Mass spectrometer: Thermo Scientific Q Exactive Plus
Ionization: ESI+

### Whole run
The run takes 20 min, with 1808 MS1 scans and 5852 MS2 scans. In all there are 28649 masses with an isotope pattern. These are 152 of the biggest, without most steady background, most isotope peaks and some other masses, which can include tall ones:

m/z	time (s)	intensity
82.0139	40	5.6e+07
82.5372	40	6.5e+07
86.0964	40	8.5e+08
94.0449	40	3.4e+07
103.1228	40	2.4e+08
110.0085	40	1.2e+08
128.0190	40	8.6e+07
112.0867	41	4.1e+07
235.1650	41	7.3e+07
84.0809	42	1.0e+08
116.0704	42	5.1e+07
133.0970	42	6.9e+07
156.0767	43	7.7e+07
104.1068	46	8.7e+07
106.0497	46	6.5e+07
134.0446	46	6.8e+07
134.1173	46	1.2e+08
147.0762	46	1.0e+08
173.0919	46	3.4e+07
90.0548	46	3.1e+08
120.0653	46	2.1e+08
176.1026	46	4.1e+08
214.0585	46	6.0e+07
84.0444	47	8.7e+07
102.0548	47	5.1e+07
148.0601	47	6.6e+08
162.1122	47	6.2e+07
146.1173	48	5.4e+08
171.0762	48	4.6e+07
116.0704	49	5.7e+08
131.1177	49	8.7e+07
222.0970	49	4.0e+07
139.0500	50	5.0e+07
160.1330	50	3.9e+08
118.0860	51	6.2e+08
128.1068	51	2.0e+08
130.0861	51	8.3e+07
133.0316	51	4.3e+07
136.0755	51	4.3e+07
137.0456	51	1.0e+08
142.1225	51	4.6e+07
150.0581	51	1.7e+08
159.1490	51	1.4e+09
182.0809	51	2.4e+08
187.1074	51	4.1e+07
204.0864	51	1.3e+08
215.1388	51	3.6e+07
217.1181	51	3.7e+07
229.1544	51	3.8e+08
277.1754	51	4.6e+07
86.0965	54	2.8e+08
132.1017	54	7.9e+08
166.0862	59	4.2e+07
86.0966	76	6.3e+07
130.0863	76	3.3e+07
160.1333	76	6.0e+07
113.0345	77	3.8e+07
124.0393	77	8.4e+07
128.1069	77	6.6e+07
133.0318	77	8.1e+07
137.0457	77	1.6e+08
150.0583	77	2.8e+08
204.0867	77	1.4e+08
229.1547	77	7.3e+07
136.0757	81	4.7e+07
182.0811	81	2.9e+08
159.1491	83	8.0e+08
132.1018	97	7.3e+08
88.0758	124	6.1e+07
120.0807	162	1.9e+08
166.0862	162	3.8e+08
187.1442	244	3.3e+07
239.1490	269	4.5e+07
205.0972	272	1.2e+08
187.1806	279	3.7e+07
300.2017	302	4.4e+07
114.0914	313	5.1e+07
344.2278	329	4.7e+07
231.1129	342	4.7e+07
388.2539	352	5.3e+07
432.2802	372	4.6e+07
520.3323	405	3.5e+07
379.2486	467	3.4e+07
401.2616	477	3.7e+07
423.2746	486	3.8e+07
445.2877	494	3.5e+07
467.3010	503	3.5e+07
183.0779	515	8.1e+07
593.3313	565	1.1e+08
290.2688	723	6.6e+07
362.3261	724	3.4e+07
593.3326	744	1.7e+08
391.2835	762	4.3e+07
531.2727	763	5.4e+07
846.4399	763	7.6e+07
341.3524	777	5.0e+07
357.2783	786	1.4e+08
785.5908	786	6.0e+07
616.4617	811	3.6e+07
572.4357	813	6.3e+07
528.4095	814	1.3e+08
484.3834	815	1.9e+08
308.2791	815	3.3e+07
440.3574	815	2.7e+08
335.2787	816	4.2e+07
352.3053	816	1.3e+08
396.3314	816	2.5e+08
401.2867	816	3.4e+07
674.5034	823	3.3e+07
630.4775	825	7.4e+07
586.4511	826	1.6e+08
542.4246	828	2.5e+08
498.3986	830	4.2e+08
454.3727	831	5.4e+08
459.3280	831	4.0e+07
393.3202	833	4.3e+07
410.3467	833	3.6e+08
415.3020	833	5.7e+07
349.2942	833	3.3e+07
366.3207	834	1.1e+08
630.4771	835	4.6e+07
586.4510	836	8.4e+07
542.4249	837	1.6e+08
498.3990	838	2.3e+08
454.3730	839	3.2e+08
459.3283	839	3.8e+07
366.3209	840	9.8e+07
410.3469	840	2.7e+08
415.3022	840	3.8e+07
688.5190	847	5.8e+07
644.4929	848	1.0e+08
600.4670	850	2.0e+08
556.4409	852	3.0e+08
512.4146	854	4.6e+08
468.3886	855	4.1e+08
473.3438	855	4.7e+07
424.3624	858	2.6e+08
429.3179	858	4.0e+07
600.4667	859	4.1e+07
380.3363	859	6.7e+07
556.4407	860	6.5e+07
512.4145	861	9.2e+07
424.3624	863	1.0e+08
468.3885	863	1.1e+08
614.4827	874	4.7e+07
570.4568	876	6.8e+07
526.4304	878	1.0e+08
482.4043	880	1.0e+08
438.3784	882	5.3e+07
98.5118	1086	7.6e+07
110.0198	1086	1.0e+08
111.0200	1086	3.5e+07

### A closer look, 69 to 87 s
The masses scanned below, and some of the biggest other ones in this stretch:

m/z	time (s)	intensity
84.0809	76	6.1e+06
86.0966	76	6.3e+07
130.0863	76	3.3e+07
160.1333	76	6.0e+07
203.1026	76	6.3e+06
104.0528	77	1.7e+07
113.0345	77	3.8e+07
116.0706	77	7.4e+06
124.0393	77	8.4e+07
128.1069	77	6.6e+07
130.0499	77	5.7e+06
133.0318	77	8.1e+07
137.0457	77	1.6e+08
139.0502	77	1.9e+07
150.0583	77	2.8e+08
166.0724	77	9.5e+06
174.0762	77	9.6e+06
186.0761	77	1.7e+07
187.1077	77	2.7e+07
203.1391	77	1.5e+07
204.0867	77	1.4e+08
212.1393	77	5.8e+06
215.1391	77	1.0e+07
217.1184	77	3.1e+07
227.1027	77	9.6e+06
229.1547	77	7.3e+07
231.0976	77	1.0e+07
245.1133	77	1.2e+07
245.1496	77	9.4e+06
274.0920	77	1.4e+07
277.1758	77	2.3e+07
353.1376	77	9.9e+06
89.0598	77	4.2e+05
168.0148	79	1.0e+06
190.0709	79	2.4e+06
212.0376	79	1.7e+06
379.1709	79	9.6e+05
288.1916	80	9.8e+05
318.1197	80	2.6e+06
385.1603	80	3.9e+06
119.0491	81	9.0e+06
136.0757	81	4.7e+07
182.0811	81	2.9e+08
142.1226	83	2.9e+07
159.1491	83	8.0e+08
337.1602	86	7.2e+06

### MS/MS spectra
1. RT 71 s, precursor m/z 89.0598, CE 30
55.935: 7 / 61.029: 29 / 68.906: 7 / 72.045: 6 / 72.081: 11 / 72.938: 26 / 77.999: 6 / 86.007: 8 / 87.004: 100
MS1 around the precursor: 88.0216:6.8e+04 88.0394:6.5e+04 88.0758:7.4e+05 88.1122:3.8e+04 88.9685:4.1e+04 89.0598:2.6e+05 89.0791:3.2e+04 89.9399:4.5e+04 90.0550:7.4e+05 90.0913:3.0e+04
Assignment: The ion is C4H9O2+. A better scan would help confirm this. Much of the strong signal is not assigned to this ion.

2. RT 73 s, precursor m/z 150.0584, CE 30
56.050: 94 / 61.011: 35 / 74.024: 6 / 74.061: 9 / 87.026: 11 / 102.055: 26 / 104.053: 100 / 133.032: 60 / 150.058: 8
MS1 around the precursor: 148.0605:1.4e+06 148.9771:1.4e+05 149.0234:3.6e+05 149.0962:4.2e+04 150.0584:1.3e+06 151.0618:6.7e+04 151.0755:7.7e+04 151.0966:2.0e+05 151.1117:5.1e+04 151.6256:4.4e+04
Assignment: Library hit: Methionine; C5H11NO2S; [M+H]+; CSCCC(N)C(=O)O.
Fragment ions:
  56.050 C3H6N+ (loss of C2H6O2S)
  61.011 C2H5S+ (loss of C3H7NO2)
  74.024 C2H4NO2+ (loss of C3H8S)
  74.061 C3H8NO+ (loss of C2H4OS)
  87.026 C4H7S+ (loss of CH5NO2)
  102.055 C4H8NO2+ (loss of CH4S)
  104.053 C4H10NS+ (loss of CH2O2)
  133.032 C5H9O2S+ (loss of NH3)
  150.058 C5H12NO2S+ (precursor)

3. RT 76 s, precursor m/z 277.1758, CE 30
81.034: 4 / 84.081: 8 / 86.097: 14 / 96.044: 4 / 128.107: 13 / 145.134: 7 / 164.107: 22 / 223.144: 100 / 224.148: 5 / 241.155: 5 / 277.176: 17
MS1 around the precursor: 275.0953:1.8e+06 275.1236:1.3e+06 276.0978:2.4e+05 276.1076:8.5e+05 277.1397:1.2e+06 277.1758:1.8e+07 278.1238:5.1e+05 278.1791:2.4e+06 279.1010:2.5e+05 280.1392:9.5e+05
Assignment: Likely formula C12H24N2O5 ([M+H]+, ion C12H25N2O5+). Confidence 0.99.
Structure candidates for C12H24N2O5 [M+H]+, most likely first:
  CC(=O)NCCCCCNCC(=O)C(O)C(O)CO (in silico) (15%)
  CC(=O)NCCCCCNCC1(O)OCC(O)C1O (in silico) (5%)
  none of these (80%)
Fragment ions:
  81.034 C5H5O+
  84.081 C5H10N+
  86.097 C5H12N+
  96.044 C5H6NO+
  128.107 C7H14NO+
  145.134 C7H17N2O+
  164.107 C10H14NO+
  223.144 C12H19N2O2+ (loss of 3 H2O)
  241.155 C12H21N2O3+ (loss of 2 H2O)
  277.176 C12H25N2O5+ (precursor)

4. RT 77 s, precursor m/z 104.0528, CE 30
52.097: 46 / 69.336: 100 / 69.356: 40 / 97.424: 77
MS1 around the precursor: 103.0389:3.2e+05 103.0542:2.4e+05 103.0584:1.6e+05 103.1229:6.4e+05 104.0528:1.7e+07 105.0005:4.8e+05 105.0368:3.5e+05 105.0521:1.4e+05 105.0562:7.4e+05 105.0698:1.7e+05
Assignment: Appears at about the same time as scan 2, whose fragments include this mass, so it may be a piece broken off in the ion source. From this scan alone: The ion is C4H10NS+. Possibly formed in the source. Much of the strong signal is not assigned to this ion.

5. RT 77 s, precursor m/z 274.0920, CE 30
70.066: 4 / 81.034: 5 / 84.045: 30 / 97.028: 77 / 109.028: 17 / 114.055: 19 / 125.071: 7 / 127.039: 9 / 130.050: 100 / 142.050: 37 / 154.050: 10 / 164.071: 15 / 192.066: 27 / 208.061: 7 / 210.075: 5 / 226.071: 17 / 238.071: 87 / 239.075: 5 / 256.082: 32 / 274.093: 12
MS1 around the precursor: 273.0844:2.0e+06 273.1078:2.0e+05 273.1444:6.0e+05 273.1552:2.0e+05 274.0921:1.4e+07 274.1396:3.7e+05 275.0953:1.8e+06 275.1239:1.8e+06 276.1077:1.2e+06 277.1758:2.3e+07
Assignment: The ion is C11H16NO7+. Confidence 0.99. Class: Carboxylic acids and derivatives.
Structure candidates for C11H17NO8 [M+H-H2O]+, most likely first:
  N-Fructosyl pyroglutamate, O=C(O)C1CCC(=O)N1CC1(O)OC(CO)C(O)C1O (12%)
  O=C(O)C1CCC(=O)N1CC1(O)OCC(O)C(O)C1O (7%)
  O=C(CN1C(=O)CCC1C(=O)O)C(O)C(O)C(O)CO (4%)
  none of these (77%)
Fragment ions:
  70.066 C4H8N+
  81.034 C5H5O+
  84.045 C4H6NO+
  97.028 C5H5O2+
  109.028 C6H5O2+
  114.055 C5H8NO2+
  127.039 C6H7O3+
  130.050 C5H8NO3+
  142.050 C6H8NO3+
  154.050 C7H8NO3+
  164.071 C9H10NO2+
  192.066 C10H10NO3+
  208.061 C10H10NO4+
  210.075 C10H12NO4+ (loss of CH2O2 + H2O)
  226.071 C10H12NO5+ (loss of CH4O2)
  238.071 C11H12NO5+ (loss of 2 H2O)
  256.082 C11H14NO6+ (loss of H2O)
  274.093 C11H16NO7+ (precursor)

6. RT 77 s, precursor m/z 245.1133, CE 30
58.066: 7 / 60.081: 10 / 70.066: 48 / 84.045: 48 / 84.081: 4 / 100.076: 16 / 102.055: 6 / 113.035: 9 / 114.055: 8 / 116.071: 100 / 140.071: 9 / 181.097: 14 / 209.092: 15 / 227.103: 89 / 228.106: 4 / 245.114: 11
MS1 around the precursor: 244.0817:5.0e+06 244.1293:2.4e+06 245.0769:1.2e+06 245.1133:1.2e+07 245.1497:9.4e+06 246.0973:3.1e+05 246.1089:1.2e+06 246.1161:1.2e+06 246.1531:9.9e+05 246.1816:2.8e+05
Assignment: [M+H]+ of C10H16N2O5; a weak lead is Glu-Pro, NC(CCC(=O)O)C(=O)N1CCCC1C(=O)O or something close to it. Confidence 0.67. Class: Carboxylic acids and derivatives.
Fragment ions:
  58.066 C3H8N+
  60.081 C3H10N+
  70.066 C4H8N+
  84.045 C4H6NO+
  84.081 C5H10N+
  100.076 C5H10NO+
  102.055 C4H8NO2+
  113.035 C4H5N2O2+
  114.055 C5H8NO2+
  116.071 C5H10NO2+
  140.071 C7H10NO2+
  181.097 C9H13N2O2+ (loss of CH2O2 + H2O)
  209.092 C10H13N2O3+ (loss of 2 H2O)
  227.103 C10H15N2O4+ (loss of H2O)
  245.114 C10H17N2O5+ (precursor)

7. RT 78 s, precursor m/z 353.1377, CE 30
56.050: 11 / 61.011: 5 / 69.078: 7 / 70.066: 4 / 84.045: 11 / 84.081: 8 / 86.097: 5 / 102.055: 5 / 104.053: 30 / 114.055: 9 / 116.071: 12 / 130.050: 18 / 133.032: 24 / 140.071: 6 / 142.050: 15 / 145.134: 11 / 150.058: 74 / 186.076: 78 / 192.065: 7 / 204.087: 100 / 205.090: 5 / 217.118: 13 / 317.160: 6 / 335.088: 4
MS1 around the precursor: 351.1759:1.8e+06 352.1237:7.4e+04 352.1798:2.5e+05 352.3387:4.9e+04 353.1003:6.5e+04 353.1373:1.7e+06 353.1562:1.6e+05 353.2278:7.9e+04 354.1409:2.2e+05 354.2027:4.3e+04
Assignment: Likely formula C13H24N2O7S ([M+H]+, ion C13H25N2O7S+). Confidence 0.83. Class: Carboxylic acids and derivatives.
Structure candidates for C13H24N2O7S [M+H]+, most likely first:
  CSCCC(NC(=O)CCC(NCC(O)CO)C(=O)O)C(=O)O (in silico) (5%)
  CSCCC(NC(=O)CCC(N)C(=O)OCC(O)CO)C(=O)O (in silico) (4%)
  CSCCC(NC(=O)CCC(NC(C)C(O)O)C(=O)O)C(=O)O (in silico) (3%)
  none of these (88%)
Fragment ions:
  56.050 C3H6N+
  61.011 C2H5S+
  70.066 C4H8N+
  84.045 C4H6NO+
  84.081 C5H10N+
  86.097 C5H12N+
  102.055 C4H8NO2+
  104.053 C4H10NS+
  114.055 C5H8NO2+
  116.071 C5H10NO2+
  130.050 C5H8NO3+
  133.032 C5H9O2S+
  140.071 C7H10NO2+
  142.050 C6H8NO3+
  145.134 C7H17N2O+
  150.058 C5H12NO2S+
  186.076 C8H12NO4+
  192.065 C10H10NO3+
  204.087 C8H14NO5+
  217.118 C9H17N2O4+

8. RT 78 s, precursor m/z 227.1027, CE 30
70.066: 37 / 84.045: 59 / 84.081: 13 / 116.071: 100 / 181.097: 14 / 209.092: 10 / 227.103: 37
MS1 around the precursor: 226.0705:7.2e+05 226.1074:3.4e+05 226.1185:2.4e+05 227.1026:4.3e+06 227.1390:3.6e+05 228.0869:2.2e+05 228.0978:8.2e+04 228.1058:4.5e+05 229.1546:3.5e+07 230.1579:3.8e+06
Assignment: Elutes with scan 6, and together they fit one molecule, C10H16N2O5, as [M+H]+ there and [M+H-H2O]+ here. Going by this scan only: PyroGlu-Pro, C10H14N2O4, [M+H]+, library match (level 2). SMILES O=C1CCC(C(=O)N2CCCC2C(=O)O)N1. Class: Organic acids and derivatives > Carboxylic acids and derivatives.
Fragment ions:
  70.066 C4H8N+ pyrrolinium (proline/pyrrolidine immonium)
  84.045 C4H6NO+
  84.081 C5H10N+
  116.071 C5H10NO2+
  181.097 C9H13N2O2+ (loss of CH2O2)
  209.092 C10H13N2O3+ (loss of H2O)
  227.103 C10H15N2O4+ (precursor)

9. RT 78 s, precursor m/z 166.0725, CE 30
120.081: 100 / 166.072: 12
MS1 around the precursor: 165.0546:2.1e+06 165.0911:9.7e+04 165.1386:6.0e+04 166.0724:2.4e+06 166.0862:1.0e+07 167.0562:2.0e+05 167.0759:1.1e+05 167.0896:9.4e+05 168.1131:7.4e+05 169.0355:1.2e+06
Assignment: Best ion formula, uncertain: C6H8N5O+. Much of the strong signal is not assigned to this ion. The spectrum may be mixed.

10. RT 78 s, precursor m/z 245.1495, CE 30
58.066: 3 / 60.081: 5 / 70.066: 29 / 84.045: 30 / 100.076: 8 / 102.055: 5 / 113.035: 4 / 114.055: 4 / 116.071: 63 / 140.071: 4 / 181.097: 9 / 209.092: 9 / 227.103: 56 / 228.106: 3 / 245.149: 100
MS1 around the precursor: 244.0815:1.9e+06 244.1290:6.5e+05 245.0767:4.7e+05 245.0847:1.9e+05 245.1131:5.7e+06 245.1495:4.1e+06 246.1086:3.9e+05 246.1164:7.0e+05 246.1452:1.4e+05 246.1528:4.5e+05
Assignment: The ion is C11H21N2O4+. Confidence 0.98. Class: Carboxylic acids and derivatives.
Fragment ions:
  58.066 C3H8N+
  60.081 C3H10N+
  70.066 C4H8N+
  84.045 C4H6NO+
  100.076 C5H10NO+
  102.055 C4H8NO2+
  113.035 C4H5N2O2+
  114.055 C5H8NO2+
  116.071 C5H10NO2+
  140.071 C7H10NO2+
  181.097 C9H13N2O2+
  245.149 C11H21N2O4+ (precursor)

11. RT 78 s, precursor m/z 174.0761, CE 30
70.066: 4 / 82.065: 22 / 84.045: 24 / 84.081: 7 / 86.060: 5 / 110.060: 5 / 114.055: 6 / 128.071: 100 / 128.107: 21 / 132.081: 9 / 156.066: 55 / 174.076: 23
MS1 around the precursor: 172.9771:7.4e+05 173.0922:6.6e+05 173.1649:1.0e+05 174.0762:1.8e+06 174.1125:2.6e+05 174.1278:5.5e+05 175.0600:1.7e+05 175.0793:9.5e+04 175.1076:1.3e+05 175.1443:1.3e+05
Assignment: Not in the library, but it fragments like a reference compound (CC(NC(CCC(=O)O)C(=O)O)C(=O)O) offset by -46.0055 = -CH2O2. 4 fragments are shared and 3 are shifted. Formula C7H11NO4, [M+H]+. Treat the relationship as a lead only.
Fragment ions:
  82.065 C5H8N+ (loss of C2H4O4)
  84.045 C4H6NO+ (loss of C3H6O3)
  110.060 C6H8NO+ (loss of CH2O2 + H2O)
  128.071 C6H10NO2+ (loss of CH2O2)
  156.066 C7H10NO3+ (loss of H2O)
  174.076 C7H12NO4+ (precursor)

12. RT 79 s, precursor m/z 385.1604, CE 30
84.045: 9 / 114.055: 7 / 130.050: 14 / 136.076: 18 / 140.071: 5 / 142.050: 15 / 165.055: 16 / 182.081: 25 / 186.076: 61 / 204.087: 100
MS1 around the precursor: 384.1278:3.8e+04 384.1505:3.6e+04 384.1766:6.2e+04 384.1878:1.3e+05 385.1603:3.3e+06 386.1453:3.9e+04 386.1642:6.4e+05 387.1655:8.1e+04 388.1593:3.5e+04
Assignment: Likely formula C17H24N2O8 ([M+H]+, ion C17H25N2O8+). Confidence 0.97. Class: Carboxylic acids and derivatives.
Structure candidates for C17H24N2O8 [M+H]+, most likely first:
  O=C(CCC(NCC(O)CO)C(=O)O)NC(Cc1ccc(O)cc1)C(=O)O (in silico) (22%)
  none of these (78%)
Fragment ions:
  84.045 C4H6NO+
  114.055 C5H8NO2+
  130.050 C5H8NO3+
  136.076 C8H10NO+
  140.071 C7H10NO2+
  142.050 C6H8NO3+
  165.055 C9H9O3+
  182.081 C9H12NO3+
  186.076 C8H12NO4+
  204.087 C8H14NO5+

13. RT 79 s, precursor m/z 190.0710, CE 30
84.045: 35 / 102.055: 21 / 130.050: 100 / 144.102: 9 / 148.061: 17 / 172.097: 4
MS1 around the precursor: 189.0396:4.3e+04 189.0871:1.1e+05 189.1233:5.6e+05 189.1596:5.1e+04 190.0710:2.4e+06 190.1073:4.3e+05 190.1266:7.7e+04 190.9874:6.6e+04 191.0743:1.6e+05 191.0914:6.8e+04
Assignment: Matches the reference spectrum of N-acetyl-dl-glutamic acid. Formula C7H11NO5, ion [M+H]+, structure CC(=O)NC(CCC(=O)O)C(=O)O.
Fragment ions:
  84.045 C4H6NO+
  102.055 C4H8NO2+ (loss of C3H4O3)
  130.050 C5H8NO3+ (loss of C2H4O2)
  148.061 C5H10NO4+ (loss of C2H2O)

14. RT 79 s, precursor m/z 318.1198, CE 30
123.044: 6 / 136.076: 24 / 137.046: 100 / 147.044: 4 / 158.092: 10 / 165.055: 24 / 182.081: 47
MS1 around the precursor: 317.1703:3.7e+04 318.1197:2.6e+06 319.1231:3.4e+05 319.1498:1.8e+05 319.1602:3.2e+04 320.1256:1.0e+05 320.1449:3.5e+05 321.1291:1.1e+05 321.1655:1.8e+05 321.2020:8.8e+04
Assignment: Ranked ion formulas (unconfirmed): C14H16N5O4+, score 0.87. If right, neutral C14H15N5O4, [M+H]+. If C14H16N5O4+: peaks explained: 182.081 C9H12NO3+, 165.055 C9H9O3+, 158.092 C6H12N3O2+, 147.044 C9H7O2+, 137.046 C5H5N4O+, 136.076 C8H10NO+, 123.044 C7H7O2+. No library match.

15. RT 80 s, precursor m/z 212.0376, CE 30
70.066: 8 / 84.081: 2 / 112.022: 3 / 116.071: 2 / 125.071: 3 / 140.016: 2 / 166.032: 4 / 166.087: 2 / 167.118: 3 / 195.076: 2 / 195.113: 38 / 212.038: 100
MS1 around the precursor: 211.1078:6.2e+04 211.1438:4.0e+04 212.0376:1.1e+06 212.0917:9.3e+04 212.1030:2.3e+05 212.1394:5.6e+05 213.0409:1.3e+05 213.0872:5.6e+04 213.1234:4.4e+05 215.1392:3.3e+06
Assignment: Best ion formula, uncertain: C9H10NO3S+. The call may need more than this one scan.

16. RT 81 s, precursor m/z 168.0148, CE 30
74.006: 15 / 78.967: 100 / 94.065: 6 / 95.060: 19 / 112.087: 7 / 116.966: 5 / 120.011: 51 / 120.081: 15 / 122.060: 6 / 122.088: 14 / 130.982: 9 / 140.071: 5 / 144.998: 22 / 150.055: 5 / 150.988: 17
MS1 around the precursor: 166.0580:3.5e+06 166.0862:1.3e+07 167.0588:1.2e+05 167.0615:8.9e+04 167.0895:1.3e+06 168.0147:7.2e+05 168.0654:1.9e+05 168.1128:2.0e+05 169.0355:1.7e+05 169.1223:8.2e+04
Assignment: Likely formula C4H9NO2S2 ([M+H]+, ion C4H10NO2S2+). The call may need more than this one scan. Confidence 0.70.
Structure candidates for C4H9NO2S2 [M+H]+, most likely first:
  S-Methylthiocysteine, CSSCC(N)C(=O)O (52%)
  none of these (48%)
Fragment ions:
  74.006 C2H4NS+ (loss of C2H6O2S)
  78.967 CH3S2+ (loss of C3H7NO2)
  120.011 C3H6NO2S+ (loss of CH4S)
  150.988 C4H7O2S2+ (loss of NH3)

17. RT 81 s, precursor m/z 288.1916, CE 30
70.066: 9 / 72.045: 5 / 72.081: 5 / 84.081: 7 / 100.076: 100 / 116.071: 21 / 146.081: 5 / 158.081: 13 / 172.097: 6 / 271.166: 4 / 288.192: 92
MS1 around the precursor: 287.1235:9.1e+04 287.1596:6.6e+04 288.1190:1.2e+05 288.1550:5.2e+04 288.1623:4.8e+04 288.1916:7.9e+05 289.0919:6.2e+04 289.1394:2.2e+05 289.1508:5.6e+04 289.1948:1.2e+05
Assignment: [M+H]+ of C13H25N3O4, probably N1-acetyl,N8-succinylspermidine, CC(=O)NCCCNCCCCNC(=O)CCC(=O)O. Confidence 0.71.
Structure candidates for C13H25N3O4 [M+H]+, most likely first:
  N1-acetyl,N8-succinylspermidine, CC(=O)NCCCNCCCCNC(=O)CCC(=O)O (71%)
  N1-succinyl,N8-acetylspermidine, CC(=O)NCCCCNCCCNC(=O)CCC(=O)O (6%)
  none of these (23%)
Fragment ions:
  70.066 C4H8N+
  72.045 C3H6NO+
  72.081 C4H10N+
  84.081 C5H10N+
  100.076 C5H10NO+
  116.071 C5H10NO2+
  146.081 C6H12NO3+
  158.081 C7H12NO3+
  172.097 C8H14NO3+
  271.166 C13H23N2O4+ (loss of NH3)
  288.192 C13H26N3O4+ (precursor)

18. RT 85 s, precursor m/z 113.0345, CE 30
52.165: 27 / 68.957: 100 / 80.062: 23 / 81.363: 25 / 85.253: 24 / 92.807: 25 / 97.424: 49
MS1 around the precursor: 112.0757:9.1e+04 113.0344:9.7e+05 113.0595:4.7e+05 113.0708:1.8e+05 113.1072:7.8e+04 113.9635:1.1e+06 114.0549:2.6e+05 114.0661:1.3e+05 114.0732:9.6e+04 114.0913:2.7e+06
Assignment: The ion is C4H5N2O2+. A better scan would help confirm this. Much of the strong signal is not assigned to this ion.

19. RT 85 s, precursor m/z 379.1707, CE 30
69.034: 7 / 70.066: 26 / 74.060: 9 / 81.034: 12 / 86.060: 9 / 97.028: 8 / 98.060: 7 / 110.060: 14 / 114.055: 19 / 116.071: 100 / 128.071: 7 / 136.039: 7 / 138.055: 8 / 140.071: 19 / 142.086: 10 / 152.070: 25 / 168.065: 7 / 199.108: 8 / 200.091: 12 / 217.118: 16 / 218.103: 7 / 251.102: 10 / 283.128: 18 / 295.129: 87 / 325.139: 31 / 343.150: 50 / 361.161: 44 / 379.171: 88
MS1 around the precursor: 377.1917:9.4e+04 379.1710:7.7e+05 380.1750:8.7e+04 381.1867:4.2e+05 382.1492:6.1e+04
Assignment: Likely formula C15H26N2O9 ([M+H]+, ion C15H27N2O9+). Confidence 0.82.
Structure candidates for C15H26N2O9 [M+H]+, most likely first:
  CC(O)C(NCC(=O)C(O)C(O)C(O)CO)C(=O)N1CCCC1C(=O)O (in silico) (15%)
  none of these (85%)
Fragment ions:
  69.034 C4H5O+
  70.066 C4H8N+
  74.060 C3H8NO+
  81.034 C5H5O+
  86.060 C4H8NO+
  97.028 C5H5O2+
  98.060 C5H8NO+
  110.060 C6H8NO+
  114.055 C5H8NO2+
  116.071 C5H10NO2+
  128.071 C6H10NO2+
  136.039 C7H6NO2+
  138.055 C7H8NO2+
  140.071 C7H10NO2+
  142.086 C7H12NO2+
  152.070 C8H10NO2+
  168.065 C8H10NO3+
  199.108 C9H15N2O3+
  200.091 C9H14NO4+
  217.118 C9H17N2O4+
  218.103 C9H16NO5+
  251.102 C12H15N2O4+
  283.128 C13H19N2O5+
  295.129 C14H19N2O5+
  325.139 C15H21N2O6+ (loss of 3 H2O)
  343.150 C15H23N2O7+ (loss of 2 H2O)
  361.161 C15H25N2O8+ (loss of H2O)
  379.171 C15H27N2O9+ (precursor)

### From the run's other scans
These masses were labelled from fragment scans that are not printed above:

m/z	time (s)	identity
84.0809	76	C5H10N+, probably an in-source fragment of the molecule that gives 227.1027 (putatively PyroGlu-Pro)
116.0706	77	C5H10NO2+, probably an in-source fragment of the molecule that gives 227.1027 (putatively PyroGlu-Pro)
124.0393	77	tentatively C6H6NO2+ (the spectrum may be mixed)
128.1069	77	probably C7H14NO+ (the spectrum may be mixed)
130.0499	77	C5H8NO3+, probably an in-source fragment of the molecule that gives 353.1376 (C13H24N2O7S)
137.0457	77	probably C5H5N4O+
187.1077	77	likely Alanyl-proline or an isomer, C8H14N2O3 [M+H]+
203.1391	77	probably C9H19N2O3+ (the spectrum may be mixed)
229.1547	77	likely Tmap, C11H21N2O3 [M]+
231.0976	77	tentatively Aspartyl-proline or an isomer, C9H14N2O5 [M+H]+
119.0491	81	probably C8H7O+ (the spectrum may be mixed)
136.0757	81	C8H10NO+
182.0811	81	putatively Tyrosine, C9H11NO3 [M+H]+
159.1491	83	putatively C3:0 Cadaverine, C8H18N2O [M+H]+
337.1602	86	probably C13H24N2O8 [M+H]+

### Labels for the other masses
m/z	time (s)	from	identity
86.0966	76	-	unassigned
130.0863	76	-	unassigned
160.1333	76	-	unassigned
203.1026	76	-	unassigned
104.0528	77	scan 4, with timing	C4H10NS+, probably an in-source fragment of the molecule that gives 150.0583 (putatively Methionine)
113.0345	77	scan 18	probably C4H5N2O2+ (the spectrum may be mixed)
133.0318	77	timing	probably [M+H-NH3]+ of the molecule that gives 150.0583 (putatively Methionine)
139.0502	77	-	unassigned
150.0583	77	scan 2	putatively Methionine, C5H11NO2S [M+H]+
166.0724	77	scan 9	tentatively C6H8N5O+ (the spectrum may be mixed)
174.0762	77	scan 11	probably C7H11NO4 [M+H]+
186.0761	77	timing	probably an in-source fragment of the molecule that gives 353.1376 (C13H24N2O7S)
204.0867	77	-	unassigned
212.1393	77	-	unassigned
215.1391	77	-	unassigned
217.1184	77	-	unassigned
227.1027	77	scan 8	putatively PyroGlu-Pro, C10H14N2O4 [M+H]+
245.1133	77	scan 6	tentatively Glu-Pro or an isomer, C10H16N2O5 [M+H]+
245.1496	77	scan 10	C11H21N2O4+
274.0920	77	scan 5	C11H16NO7+
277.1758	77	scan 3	probably C12H24N2O5 [M+H]+
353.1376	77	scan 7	probably C13H24N2O7S [M+H]+
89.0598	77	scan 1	probably C4H9O2+ (the spectrum may be mixed)
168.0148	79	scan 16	probably C4H9NO2S2 [M+H]+
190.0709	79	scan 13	putatively N-acetyl-dl-glutamic acid, C7H11NO5 [M+H]+
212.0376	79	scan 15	tentatively C9H10NO3S+
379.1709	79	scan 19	probably C15H26N2O9 [M+H]+
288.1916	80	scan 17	likely N1-acetyl,N8-succinylspermidine, C13H25N3O4 [M+H]+
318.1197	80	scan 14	unassigned
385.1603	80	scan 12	probably C17H24N2O8 [M+H]+
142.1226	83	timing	probably [M+H-NH3]+ of the molecule that gives 159.1491 (putatively C3:0 Cadaverine)

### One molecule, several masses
- At 77 s, 3 masses probably come from one molecule, putatively Methionine (C5H11NO2S): 150.0583 [M+H]+, 133.0318 [M+H-NH3]+ and 104.0528 fragment.
- At 77 s, 3 masses probably come from one molecule, putatively PyroGlu-Pro (C10H14N2O4): 227.1027 [M+H]+, 84.0809 fragment and 116.0706 fragment.
- At 77 s, 3 masses probably come from one molecule, C13H24N2O7S: 353.1376 [M+H]+, 130.0499 fragment and 186.0761 fragment.
- At 83 s, 2 masses probably come from one molecule, putatively C3:0 Cadaverine (C8H18N2O): 159.1491 [M+H]+ and 142.1226 [M+H-NH3]+.